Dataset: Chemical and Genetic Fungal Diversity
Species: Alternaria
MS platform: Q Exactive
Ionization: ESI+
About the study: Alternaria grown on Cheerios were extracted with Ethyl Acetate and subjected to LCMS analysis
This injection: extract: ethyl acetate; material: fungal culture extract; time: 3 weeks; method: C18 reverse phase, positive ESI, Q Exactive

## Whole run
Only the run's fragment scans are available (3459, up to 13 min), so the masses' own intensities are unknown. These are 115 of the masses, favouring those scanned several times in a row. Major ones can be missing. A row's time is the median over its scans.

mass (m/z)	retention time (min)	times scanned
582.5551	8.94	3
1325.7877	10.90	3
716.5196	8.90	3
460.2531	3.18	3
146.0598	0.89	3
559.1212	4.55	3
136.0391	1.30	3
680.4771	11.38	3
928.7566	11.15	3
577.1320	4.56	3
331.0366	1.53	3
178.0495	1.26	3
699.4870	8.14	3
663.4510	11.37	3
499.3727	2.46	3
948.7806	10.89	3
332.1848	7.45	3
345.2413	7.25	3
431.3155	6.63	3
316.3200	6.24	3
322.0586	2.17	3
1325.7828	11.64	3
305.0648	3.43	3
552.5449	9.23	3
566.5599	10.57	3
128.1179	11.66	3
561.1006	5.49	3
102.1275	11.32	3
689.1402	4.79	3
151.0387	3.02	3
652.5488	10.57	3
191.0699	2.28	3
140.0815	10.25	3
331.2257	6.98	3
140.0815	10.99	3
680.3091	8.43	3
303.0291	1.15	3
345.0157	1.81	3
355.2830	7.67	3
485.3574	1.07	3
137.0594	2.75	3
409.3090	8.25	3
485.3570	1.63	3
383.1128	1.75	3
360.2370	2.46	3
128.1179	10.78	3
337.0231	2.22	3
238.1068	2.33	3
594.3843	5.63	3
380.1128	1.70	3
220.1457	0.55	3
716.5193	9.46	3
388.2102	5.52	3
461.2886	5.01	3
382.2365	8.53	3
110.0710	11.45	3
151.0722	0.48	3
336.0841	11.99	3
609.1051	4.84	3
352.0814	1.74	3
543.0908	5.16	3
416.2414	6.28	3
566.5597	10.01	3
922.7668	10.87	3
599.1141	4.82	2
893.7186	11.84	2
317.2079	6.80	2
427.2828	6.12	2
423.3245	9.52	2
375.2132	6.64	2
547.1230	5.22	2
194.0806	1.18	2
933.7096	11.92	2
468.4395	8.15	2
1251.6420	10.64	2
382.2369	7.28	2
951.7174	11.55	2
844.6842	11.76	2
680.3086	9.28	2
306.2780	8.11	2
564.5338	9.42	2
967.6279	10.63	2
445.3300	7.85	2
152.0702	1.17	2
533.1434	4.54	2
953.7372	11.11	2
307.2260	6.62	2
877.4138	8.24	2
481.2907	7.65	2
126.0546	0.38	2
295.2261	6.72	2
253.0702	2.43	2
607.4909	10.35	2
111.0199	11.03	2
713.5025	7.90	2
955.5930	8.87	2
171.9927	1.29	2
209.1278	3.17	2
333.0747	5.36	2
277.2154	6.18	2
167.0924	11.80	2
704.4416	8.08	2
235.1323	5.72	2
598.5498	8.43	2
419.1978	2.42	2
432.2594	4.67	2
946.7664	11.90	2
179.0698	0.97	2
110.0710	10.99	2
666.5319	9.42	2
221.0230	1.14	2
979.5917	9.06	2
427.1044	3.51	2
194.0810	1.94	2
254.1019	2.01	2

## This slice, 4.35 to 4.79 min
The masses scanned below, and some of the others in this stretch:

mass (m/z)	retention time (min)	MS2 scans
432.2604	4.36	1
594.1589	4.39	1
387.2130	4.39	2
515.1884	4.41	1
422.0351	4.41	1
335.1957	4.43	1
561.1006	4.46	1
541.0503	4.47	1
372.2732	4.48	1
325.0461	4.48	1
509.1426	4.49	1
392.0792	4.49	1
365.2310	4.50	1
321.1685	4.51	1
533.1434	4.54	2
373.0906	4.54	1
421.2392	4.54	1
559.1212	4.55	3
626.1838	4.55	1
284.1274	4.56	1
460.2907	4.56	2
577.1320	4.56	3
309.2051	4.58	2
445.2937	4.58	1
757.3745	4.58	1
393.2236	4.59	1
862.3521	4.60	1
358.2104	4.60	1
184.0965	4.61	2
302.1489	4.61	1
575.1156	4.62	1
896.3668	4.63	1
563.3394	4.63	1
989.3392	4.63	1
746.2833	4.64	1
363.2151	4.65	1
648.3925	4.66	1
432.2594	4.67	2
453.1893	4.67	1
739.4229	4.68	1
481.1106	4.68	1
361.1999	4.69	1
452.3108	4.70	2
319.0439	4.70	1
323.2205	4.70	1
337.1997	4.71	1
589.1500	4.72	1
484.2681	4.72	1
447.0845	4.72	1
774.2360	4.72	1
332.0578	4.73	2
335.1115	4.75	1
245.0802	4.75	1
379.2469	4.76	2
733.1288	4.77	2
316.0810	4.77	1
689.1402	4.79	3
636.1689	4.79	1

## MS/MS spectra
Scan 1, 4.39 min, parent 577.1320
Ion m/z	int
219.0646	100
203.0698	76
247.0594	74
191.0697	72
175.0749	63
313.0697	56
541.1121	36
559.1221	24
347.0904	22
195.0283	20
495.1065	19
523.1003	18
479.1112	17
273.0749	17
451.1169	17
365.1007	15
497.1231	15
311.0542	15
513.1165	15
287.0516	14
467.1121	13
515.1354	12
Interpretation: Ion C30H25O12+, likely [M+H]+ of C30H24O12; structure open. (p = 0.94).
Fragment ions: 559.1221 = C30H23O11+ (H2O lost); 541.1121 = C30H21O10+ (2 H2O lost); 523.1003 = C30H19O9+ (3 H2O lost); 513.1165 = C29H21O9+ (CH2O2 + H2O lost); 497.1231 = C29H21O8+ (CH4O4 lost); 495.1065 = C29H19O8+; 479.1112 = C29H19O7+; 467.1121 = C28H19O7+; 451.1169 = C28H19O6+; 365.1007 = C21H17O6+; 347.0904 = C21H15O5+; 313.0697 = C17H13O6+; 311.0542 = C17H11O6+; 273.0749 = C15H13O5+; 247.0594 = C13H11O5+; 219.0646 = C12H11O4+; 203.0698 = C12H11O3+; 195.0283 = C9H7O5+; 191.0697 = C11H11O3+; 175.0749 = C11H11O2+

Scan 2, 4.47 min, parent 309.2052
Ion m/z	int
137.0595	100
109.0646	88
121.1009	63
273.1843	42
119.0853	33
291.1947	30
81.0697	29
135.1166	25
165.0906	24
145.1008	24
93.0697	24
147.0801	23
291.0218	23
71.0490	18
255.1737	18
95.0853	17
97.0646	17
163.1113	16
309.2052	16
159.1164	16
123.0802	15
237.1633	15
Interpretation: Ion formula C18H29O4+; adduct and structure open. (p = 0.99).
Fragment ions: 309.2052 = C18H29O4+ precursor; 291.1947 = C18H27O3+ (H2O lost); 273.1843 = C18H25O2+ (2 H2O lost); 255.1737 = C18H23O+ (3 H2O lost); 237.1633 = C18H21+; 165.0906 = C10H13O2+; 163.1113 = C11H15O+; 159.1164 = C12H15+; 147.0801 = C10H11O+; 145.1008 = C11H13+; 137.0595 = C8H9O2+; 135.1166 = C10H15+; 123.0802 = C8H11O+; 121.1009 = C9H13+; 119.0853 = C9H11+; 109.0646 = C7H9O+; 97.0646 = C6H9O+; 95.0853 = C7H11+; 93.0697 = C7H9+; 81.0697 = C6H9+; 71.0490 = C4H7O+

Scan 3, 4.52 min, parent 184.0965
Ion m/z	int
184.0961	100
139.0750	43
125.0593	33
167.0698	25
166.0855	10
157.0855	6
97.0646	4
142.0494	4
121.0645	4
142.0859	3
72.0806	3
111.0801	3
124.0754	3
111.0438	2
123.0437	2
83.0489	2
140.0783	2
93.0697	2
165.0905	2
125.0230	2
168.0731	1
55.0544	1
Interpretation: Ion C9H14NO3+, likely [M+H]+ of C9H13NO3; structure open. (p = 0.92).
Fragment ions: 184.0961 = C9H14NO3+ precursor; 167.0698 = C9H11O3+ (NH3 lost); 166.0855 = C9H12NO2+ (H2O lost); 157.0855 = C8H13O3+ (HCN lost); 142.0859 = C7H12NO2+ (C2H2O lost); 142.0494 = C6H8NO3+ (C3H6 lost); 139.0750 = C8H11O2+ (CH3NO lost); 125.0593 = C7H9O2+ (C2H5NO lost); 124.0754 = C7H10NO+ (C2H4O2 lost); 123.0437 = C7H7O2+ (C2H7NO lost); 121.0645 = C8H9O+ (CH5NO2 lost); 111.0801 = C7H11O+ (C2H3NO2 lost); 111.0438 = C6H7O2+ (C3H7NO lost); 97.0646 = C6H9O+ (C3H5NO2 lost); 93.0697 = C7H9+ (C2H5NO3 lost); 83.0489 = C5H7O+; 72.0806 = C4H10N+

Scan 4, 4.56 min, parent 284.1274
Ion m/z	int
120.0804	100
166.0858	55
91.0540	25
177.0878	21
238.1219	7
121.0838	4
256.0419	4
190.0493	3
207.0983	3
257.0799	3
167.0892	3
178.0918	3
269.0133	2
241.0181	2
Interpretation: C17H17NO3, [M+H]+, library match (level 2). SMILES c1cccc(CC(=O)NC(Cc2ccccc2)C(=O)O)c1. Class: Organic acids and derivatives / Carboxylic acids and derivatives.
Fragment ions: 238.1219 = C16H16NO+ (CH2O2 lost); 166.0858 = C9H12NO2+ (piece *NC(Cc1ccccc1)C(=O)O); 120.0804 = C8H10N+ phenylalanine immonium; 91.0540 = C7H7+ benzyl/tropylium

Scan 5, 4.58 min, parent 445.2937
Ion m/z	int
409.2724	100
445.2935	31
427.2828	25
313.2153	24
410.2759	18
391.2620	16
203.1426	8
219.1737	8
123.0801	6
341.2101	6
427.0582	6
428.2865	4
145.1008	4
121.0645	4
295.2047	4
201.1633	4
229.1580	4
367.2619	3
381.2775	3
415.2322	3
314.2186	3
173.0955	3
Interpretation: Ion formula C27H41O5+; adduct and structure open. (p = 1.00).
Fragment ions: 445.2935 = C27H41O5+ precursor; 427.2828 = C27H39O4+ (H2O lost); 409.2724 = C27H37O3+ (2 H2O lost); 391.2620 = C27H35O2+ (3 H2O lost); 341.2101 = C22H29O3+; 313.2153 = C21H29O2+; 219.1737 = C15H23O+; 203.1426 = C14H19O+; 123.0801 = C8H11O+

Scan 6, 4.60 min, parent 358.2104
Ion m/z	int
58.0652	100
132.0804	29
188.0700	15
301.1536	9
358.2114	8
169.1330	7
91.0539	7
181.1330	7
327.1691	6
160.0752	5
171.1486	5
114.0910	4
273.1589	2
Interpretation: Best ion formula, uncertain: C20H28N3O3+. (p = 0.79).
Fragment ions: 358.2114 = C20H28N3O3+ precursor; 327.1691 = C19H23N2O3+ (CH5N lost); 301.1536 = C17H21N2O3+ (C3H7N lost); 188.0700 = C11H10NO2+; 181.1330 = C10H17N2O+; 171.1486 = C9H19N2O+; 169.1330 = C9H17N2O+; 160.0752 = C10H10NO+; 132.0804 = C9H10N+; 114.0910 = C6H12NO+; 91.0539 = C7H7+; 58.0652 = C3H8N+

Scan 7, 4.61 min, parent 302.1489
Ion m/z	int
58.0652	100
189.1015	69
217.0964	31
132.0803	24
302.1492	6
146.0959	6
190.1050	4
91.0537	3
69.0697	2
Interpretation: Best ion formula, uncertain: C16H20N3O3+. (p = 0.74).
Fragment ions: 302.1492 = C16H20N3O3+ precursor; 217.0964 = C12H13N2O2+ (C4H7NO lost); 189.1015 = C11H13N2O+; 146.0959 = C10H12N+; 132.0803 = C9H10N+; 58.0652 = C3H8N+

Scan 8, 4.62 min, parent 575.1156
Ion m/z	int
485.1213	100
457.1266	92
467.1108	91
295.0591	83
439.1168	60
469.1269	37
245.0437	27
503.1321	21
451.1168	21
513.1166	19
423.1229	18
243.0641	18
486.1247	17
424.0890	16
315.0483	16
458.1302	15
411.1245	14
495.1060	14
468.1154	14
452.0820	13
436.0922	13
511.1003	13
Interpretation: Ion C30H23O12+, likely [M+H]+ of C30H22O12; structure open. (p = 0.97).
Fragment ions: 513.1166 = C29H21O9+ (CH2O3 lost); 511.1003 = C29H19O9+ (CH2O2 + H2O lost); 503.1321 = C28H23O9+ (C2O3 lost); 495.1060 = C29H19O8+ (CH4O4 lost); 485.1213 = C28H21O8+ (C2H2O4 lost); 469.1269 = C28H21O7+; 467.1108 = C28H19O7+; 457.1266 = C27H21O7+; 451.1168 = C28H19O6+; 439.1168 = C27H19O6+; 436.0922 = C27H16O6+•; 423.1229 = C27H19O5+; 315.0483 = C16H11O7+; 295.0591 = C17H11O5+; 245.0437 = C13H9O5+; 243.0641 = C14H11O4+

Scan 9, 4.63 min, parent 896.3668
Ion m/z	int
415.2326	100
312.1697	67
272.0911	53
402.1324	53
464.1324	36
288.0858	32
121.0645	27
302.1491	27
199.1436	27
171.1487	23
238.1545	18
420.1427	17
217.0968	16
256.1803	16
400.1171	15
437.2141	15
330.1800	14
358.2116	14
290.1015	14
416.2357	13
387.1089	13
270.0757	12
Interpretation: Fragments with one fitting formula: 171.1487 C9H19N2O+, 121.0645 C8H9O+.

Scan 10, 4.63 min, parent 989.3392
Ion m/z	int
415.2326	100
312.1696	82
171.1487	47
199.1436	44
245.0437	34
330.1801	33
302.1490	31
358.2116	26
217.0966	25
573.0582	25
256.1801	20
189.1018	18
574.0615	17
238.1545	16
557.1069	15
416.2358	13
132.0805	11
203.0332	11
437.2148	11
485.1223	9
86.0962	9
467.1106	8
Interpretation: Fragments with one fitting formula: 171.1487 C9H19N2O+, 132.0805 C9H10N+, 86.0962 C5H12N+.

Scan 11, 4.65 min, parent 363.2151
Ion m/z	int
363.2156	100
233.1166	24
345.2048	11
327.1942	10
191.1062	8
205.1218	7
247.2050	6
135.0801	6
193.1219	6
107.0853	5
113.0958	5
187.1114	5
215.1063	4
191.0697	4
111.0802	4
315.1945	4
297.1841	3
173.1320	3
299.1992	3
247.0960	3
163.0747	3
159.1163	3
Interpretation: Best ion formula, uncertain: C21H31O5+. (p = 0.77).
Fragment ions: 363.2156 = C21H31O5+ precursor; 345.2048 = C21H29O4+ (H2O lost); 327.1942 = C21H27O3+ (2 H2O lost); 315.1945 = C20H27O3+ (CH4O2 lost); 299.1992 = C20H27O2+ (CH2O2 + H2O lost); 297.1841 = C20H25O2+; 247.2050 = C17H27O+; 247.0960 = C14H15O4+; 233.1166 = C14H17O3+; 215.1063 = C14H15O2+; 205.1218 = C13H17O2+; 193.1219 = C12H17O2+; 191.1062 = C12H15O2+; 191.0697 = C11H11O3+; 187.1114 = C13H15O+; 173.1320 = C13H17+; 163.0747 = C10H11O2+; 159.1163 = C12H15+; 135.0801 = C9H11O+; 113.0958 = C7H13O+; 111.0802 = C7H11O+; 107.0853 = C8H11+

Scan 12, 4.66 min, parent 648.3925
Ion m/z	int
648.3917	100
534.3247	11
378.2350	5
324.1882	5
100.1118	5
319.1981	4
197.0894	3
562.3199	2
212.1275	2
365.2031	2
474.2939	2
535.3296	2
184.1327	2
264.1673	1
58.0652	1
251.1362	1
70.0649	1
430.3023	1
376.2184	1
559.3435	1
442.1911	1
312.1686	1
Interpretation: Ion C31H55N5NaO8+, likely [M+Na]+ of C31H55N5O8; structure open. (p = 0.97). Likely class: Peptidomimetics.
Fragment ions: 648.3917 = C31H55N5NaO8+ precursor; 562.3199 = C26H45N5NaO7+ (C5H10O lost); 559.3435 = C28H48N4NaO6+ (C3H7NO2 lost); 534.3247 = C25H45N5NaO6+; 376.2184 = C15H30N5O6+; 324.1882 = C14H27N3NaO4+; 319.1981 = C16H28N2NaO3+; 264.1673 = C12H23N3NaO2+; 251.1362 = C11H20N2NaO3+; 212.1275 = C11H18NO3+; 197.0894 = C7H14N2NaO3+; 184.1327 = C10H18NO2+; 100.1118 = C6H14N+; 70.0649 = C4H8N+; 58.0652 = C3H8N+

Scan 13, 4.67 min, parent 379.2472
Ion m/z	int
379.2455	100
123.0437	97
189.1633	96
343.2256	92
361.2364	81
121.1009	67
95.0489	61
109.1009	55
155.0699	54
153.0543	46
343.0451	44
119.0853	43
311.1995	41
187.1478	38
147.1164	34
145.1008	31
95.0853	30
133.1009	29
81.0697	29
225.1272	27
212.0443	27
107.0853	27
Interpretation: Ion formula C22H35O5+; adduct and structure open. (p = 1.00). Likely class: Prenol lipids.
Fragment ions: 379.2455 = C22H35O5+ precursor; 361.2364 = C22H33O4+ (H2O lost); 343.2256 = C22H31O3+ (2 H2O lost); 311.1995 = C21H27O2+; 189.1633 = C14H21+; 187.1478 = C14H19+; 155.0699 = C8H11O3+; 153.0543 = C8H9O3+; 147.1164 = C11H15+; 145.1008 = C11H13+; 133.1009 = C10H13+; 123.0437 = C7H7O2+; 121.1009 = C9H13+; 119.0853 = C9H11+; 109.1009 = C8H13+; 107.0853 = C8H11+; 95.0853 = C7H11+; 95.0489 = C6H7O+; 81.0697 = C6H9+

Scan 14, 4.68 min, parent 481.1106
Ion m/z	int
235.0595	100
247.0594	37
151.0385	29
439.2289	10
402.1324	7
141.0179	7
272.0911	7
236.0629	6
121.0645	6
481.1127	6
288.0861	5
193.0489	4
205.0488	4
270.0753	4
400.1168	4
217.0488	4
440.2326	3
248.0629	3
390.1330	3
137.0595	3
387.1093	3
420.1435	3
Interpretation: Ion C25H21O10+, likely [M+H]+ of C25H20O10; structure open. (p = 0.96).
Fragment ions: 481.1127 = C25H21O10+ precursor; 247.0594 = C13H11O5+; 235.0595 = C12H11O5+; 193.0489 = C10H9O4+; 151.0385 = C8H7O3+; 141.0179 = C6H5O4+; 121.0645 = C8H9O+

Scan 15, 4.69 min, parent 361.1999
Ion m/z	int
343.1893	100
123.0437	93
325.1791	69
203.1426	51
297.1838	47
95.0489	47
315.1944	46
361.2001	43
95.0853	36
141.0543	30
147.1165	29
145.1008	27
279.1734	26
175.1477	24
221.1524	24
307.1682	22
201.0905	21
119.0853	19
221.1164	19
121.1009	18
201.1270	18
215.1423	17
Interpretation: Ion formula C21H29O5+; adduct and structure open. (p = 1.00). Likely class: Prenol lipids.
Fragment ions: 361.2001 = C21H29O5+ precursor; 343.1893 = C21H27O4+ (H2O lost); 325.1791 = C21H25O3+ (2 H2O lost); 315.1944 = C20H27O3+ (CH2O2 lost); 307.1682 = C21H23O2+ (3 H2O lost); 297.1838 = C20H25O2+ (CH2O2 + H2O lost); 279.1734 = C20H23O+; 221.1524 = C14H21O2+; 221.1164 = C13H17O3+; 215.1423 = C15H19O+; 203.1426 = C14H19O+; 201.1270 = C14H17O+; 201.0905 = C13H13O2+; 175.1477 = C13H19+; 147.1165 = C11H15+; 145.1008 = C11H13+; 141.0543 = C7H9O3+; 123.0437 = C7H7O2+; 121.1009 = C9H13+; 119.0853 = C9H11+; 95.0853 = C7H11+; 95.0489 = C6H7O+

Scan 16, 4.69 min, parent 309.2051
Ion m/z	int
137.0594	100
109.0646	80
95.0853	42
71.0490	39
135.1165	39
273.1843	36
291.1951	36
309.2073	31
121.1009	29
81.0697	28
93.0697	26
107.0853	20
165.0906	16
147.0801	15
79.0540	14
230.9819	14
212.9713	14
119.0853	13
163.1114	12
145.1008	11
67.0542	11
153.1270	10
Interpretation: Ion formula C18H29O4+; adduct and structure open. (p = 0.99).
Fragment ions: 309.2073 = C18H29O4+ precursor; 291.1951 = C18H27O3+ (H2O lost); 273.1843 = C18H25O2+ (2 H2O lost); 165.0906 = C10H13O2+; 163.1114 = C11H15O+; 153.1270 = C10H17O+; 147.0801 = C10H11O+; 145.1008 = C11H13+; 137.0594 = C8H9O2+; 135.1165 = C10H15+; 121.1009 = C9H13+; 119.0853 = C9H11+; 109.0646 = C7H9O+; 107.0853 = C8H11+; 95.0853 = C7H11+; 93.0697 = C7H9+; 81.0697 = C6H9+; 79.0540 = C6H7+; 71.0490 = C4H7O+; 67.0542 = C5H7+

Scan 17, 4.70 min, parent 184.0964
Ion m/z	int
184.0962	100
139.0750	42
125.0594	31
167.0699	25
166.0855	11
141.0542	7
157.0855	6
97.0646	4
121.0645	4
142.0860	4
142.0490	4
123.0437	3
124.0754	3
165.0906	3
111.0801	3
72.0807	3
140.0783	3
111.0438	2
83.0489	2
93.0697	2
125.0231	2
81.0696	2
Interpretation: Ion C9H14NO3+, likely [M+H]+ of C9H13NO3; structure open. (p = 0.91).
Fragment ions: 184.0962 = C9H14NO3+ precursor; 167.0699 = C9H11O3+ (NH3 lost); 166.0855 = C9H12NO2+ (H2O lost); 157.0855 = C8H13O3+ (HCN lost); 142.0860 = C7H12NO2+ (C2H2O lost); 142.0490 = C6H8NO3+ (C3H6 lost); 141.0542 = C7H9O3+ (C2H5N lost); 139.0750 = C8H11O2+ (CH3NO lost); 125.0594 = C7H9O2+ (C2H5NO lost); 124.0754 = C7H10NO+ (C2H4O2 lost); 123.0437 = C7H7O2+ (C2H7NO lost); 121.0645 = C8H9O+ (CH5NO2 lost); 111.0801 = C7H11O+ (C2H3NO2 lost); 111.0438 = C6H7O2+ (C3H7NO lost); 97.0646 = C6H9O+ (C3H5NO2 lost); 93.0697 = C7H9+ (C2H5NO3 lost); 83.0489 = C5H7O+; 72.0807 = C4H10N+
Possible structures for C9H13NO3 [M+H]+ (probability): 3-Aipta, CC(=O)C1=C(O)C(C(C)C)NC1=O: 15%; other: 85%

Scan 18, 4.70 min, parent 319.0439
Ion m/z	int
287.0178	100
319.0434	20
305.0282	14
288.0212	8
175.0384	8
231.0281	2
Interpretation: Ion formula C15H11O8+; adduct and structure open. (p = 1.00).
Fragment ions: 319.0434 = C15H11O8+ precursor; 305.0282 = C14H9O8+ (CH2 lost); 175.0384 = C10H7O3+

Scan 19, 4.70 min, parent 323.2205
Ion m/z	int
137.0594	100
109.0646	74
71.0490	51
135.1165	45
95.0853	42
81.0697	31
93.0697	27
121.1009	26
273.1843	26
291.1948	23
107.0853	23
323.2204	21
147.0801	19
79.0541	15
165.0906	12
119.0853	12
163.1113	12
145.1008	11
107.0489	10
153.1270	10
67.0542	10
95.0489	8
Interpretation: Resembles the [M+H]+ spectrum of 5-(1,2,4a,5-tetramethyl-7-oxo-3,4,8,8a-tetrahydro-2H-naphthalen-1-yl)-3-methylpentanoic acid (CC1=CC(=O)CC2C1(C)CCC(C)C2(C)CCC(C)CC(=O)O, m/z 321.2424); the precursor differs by +O -CH2. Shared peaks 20, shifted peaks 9. So [M+H]+ of C19H30O4. The scaffold is a hypothesis.
Fragment ions: 323.2204 = C19H31O4+ precursor; 165.0906 = C10H13O2+; 163.1113 = C11H15O+; 147.0801 = C10H11O+; 145.1008 = C11H13+; 137.0594 = C8H9O2+; 135.1165 = C10H15+; 121.1009 = C9H13+; 119.0853 = C9H11+; 109.0646 = C7H9O+; 107.0853 = C8H11+; 107.0489 = C7H7O+; 95.0853 = C7H11+; 95.0489 = C6H7O+; 93.0697 = C7H9+; 81.0697 = C6H9+; 79.0541 = C6H7+; 71.0490 = C4H7O+; 67.0542 = C5H7+

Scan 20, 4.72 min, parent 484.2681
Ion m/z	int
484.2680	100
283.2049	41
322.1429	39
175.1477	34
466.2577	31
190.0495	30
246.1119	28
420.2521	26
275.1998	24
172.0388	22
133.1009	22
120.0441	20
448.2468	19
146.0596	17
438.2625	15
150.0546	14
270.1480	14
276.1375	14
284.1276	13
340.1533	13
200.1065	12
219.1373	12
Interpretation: Ion formula C28H38NO6+; adduct and structure open. (p = 0.99).
Fragment ions: 484.2680 = C28H38NO6+ precursor; 466.2577 = C28H36NO5+ (H2O lost); 448.2468 = C28H34NO4+ (2 H2O lost); 438.2625 = C27H36NO4+ (CH2O2 lost); 420.2521 = C27H34NO3+ (CH2O2 + H2O lost); 340.1533 = C20H22NO4+; 322.1429 = C20H20NO3+; 284.1276 = C17H18NO3+; 283.2049 = C20H27O+; 276.1375 = C19H18NO+; 275.1998 = C18H27O2+; 270.1480 = C17H20NO2+; 246.1119 = C14H16NO3+; 219.1373 = C14H19O2+; 200.1065 = C13H14NO+; 190.0495 = C10H8NO3+; 175.1477 = C13H19+; 172.0388 = C10H6NO2+; 150.0546 = C8H8NO2+; 146.0596 = C9H8NO+; 133.1009 = C10H13+; 120.0441 = C7H6NO+

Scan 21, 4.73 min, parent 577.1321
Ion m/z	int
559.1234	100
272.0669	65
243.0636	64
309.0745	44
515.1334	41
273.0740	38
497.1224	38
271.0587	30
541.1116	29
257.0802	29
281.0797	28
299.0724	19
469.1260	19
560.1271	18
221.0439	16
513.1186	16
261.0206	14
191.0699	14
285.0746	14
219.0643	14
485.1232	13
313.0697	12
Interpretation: Ion C30H25O12+, likely [M+H]+ of C30H24O12; structure open. (p = 0.96).
Fragment ions: 559.1234 = C30H23O11+ (H2O lost); 541.1116 = C30H21O10+ (2 H2O lost); 515.1334 = C29H23O9+ (CH2O3 lost); 497.1224 = C29H21O8+ (CH4O4 lost); 485.1232 = C28H21O8+ (C2H4O4 lost); 469.1260 = C28H21O7+; 313.0697 = C17H13O6+; 309.0745 = C18H13O5+; 285.0746 = C16H13O5+; 281.0797 = C17H13O4+; 272.0669 = C15H12O5+•; 271.0587 = C15H11O5+; 257.0802 = C15H13O4+; 221.0439 = C11H9O5+; 219.0643 = C12H11O4+; 191.0699 = C11H11O3+

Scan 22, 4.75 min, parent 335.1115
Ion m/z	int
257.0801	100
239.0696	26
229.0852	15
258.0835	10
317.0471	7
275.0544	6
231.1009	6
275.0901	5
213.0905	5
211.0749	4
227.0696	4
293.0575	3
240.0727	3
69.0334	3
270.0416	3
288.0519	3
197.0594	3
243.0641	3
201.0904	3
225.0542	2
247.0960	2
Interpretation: Ion C17H19O7+, likely [M+H]+ of C17H18O7; structure open. (p = 0.98).
Fragment ions: 275.0901 = C15H15O5+ (C2H4O2 lost); 275.0544 = C14H11O6+ (C3H8O lost); 257.0801 = C15H13O4+ (C2H6O3 lost); 239.0696 = C15H11O3+; 231.1009 = C14H15O3+; 229.0852 = C14H13O3+; 213.0905 = C14H13O2+; 211.0749 = C14H11O2+

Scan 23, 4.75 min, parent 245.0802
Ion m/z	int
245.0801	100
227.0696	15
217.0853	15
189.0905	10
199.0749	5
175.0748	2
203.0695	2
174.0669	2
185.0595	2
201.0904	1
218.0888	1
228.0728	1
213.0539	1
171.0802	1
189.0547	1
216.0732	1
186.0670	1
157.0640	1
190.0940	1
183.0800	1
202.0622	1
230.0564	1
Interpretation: Level 3: related to the [M+H-2H2O]+ ion of 8-hydroxy-3-(4-oxopentyl)-3,4-dihydroisochromen-1-one, CC(=O)CCCC1Cc2cccc(O)c2C(=O)O1, with +O2 (+31.9898 Da). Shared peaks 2, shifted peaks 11. That gives C14H13O4+. The formula is firmer than the structure.
Fragment ions: 245.0801 = C14H13O4+ precursor; 227.0696 = C14H11O3+ (H2O lost); 217.0853 = C13H13O3+ (CO lost); 203.0695 = C12H11O3+ (C2H2O lost); 199.0749 = C13H11O2+ (CH2O2 lost); 189.0905 = C12H13O2+ (C2O2 lost); 189.0547 = C11H9O3+ (C3H4O lost); 185.0595 = C12H9O2+ (C2H4O2 lost); 183.0800 = C13H11O+ (CH2O3 lost); 175.0748 = C11H11O2+ (C3H2O2 lost); 174.0669 = C11H10O2+•; 171.0802 = C12H11O+ (C2H2O3 lost); 157.0640 = C11H9O+ (C3H4O3 lost)

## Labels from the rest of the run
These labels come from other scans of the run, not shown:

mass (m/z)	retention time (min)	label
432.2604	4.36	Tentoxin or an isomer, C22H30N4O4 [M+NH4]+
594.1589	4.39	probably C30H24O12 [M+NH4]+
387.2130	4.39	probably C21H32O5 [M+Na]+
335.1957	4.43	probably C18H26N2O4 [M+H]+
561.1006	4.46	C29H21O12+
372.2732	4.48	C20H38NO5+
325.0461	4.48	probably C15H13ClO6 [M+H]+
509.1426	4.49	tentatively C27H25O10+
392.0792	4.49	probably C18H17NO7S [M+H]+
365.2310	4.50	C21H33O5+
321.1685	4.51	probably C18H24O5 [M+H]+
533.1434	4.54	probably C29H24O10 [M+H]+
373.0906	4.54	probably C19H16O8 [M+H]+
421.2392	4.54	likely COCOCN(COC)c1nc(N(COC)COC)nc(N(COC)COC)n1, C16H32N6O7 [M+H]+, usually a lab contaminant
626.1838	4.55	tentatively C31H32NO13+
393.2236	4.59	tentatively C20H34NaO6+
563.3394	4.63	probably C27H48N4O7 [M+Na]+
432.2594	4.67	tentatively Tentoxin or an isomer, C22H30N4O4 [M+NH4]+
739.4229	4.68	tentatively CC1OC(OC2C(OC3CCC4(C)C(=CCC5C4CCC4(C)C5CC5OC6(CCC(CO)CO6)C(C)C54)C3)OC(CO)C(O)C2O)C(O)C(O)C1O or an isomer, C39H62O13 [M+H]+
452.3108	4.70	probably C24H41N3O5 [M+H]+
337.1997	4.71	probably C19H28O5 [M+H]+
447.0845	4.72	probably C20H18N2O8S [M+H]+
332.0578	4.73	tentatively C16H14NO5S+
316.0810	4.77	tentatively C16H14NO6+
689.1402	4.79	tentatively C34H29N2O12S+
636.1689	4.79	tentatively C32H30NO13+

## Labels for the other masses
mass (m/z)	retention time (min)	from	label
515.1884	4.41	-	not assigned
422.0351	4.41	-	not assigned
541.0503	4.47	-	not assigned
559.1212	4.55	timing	probably [M+H-H2O]+ of the molecule that gives 577.1320 (C30H24O12)
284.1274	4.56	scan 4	putatively O=C(Cc1ccccc1)NC(Cc1ccccc1)C(=O)O, C17H17NO3 [M+H]+
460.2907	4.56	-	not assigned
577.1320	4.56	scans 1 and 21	probably C30H24O12 [M+H]+
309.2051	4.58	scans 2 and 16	C18H29O4+
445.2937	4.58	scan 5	C27H41O5+
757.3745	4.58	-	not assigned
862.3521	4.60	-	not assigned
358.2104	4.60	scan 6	tentatively C20H28N3O3+
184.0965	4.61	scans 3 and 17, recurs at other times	probably C9H13NO3 [M+H]+ (perhaps background, or a peak's tail)
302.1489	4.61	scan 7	tentatively C16H20N3O3+
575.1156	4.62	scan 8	probably C30H22O12 [M+H]+
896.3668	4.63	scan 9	not assigned
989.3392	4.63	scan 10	not assigned
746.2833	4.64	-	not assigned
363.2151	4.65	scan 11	tentatively C21H31O5+
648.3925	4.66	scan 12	probably C31H55N5O8 [M+Na]+
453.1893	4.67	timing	probably [M+K]+ of the molecule that gives 432.2594 (tentatively Tentoxin or an isomer)
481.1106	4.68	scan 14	probably C25H20O10 [M+H]+
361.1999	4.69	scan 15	C21H29O5+
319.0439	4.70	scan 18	C15H11O8+
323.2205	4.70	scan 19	probably C19H30O4 [M+H]+
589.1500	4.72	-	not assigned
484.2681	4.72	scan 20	C28H38NO6+
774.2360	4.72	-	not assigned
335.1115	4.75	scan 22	probably C17H18O7 [M+H]+
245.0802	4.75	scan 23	C14H13O4+
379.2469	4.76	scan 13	C22H35O5+
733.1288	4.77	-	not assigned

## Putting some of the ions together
- At 4.56 min, 2 masses probably come from one molecule, C30H24O12: 577.1320 [M+H]+ and 559.1212 [M+H-H2O]+.
- At 4.67 min, 2 masses probably come from one molecule, tentatively Tentoxin or an isomer (C22H30N4O4): 432.2594 [M+NH4]+ and 453.1893 [M+K]+.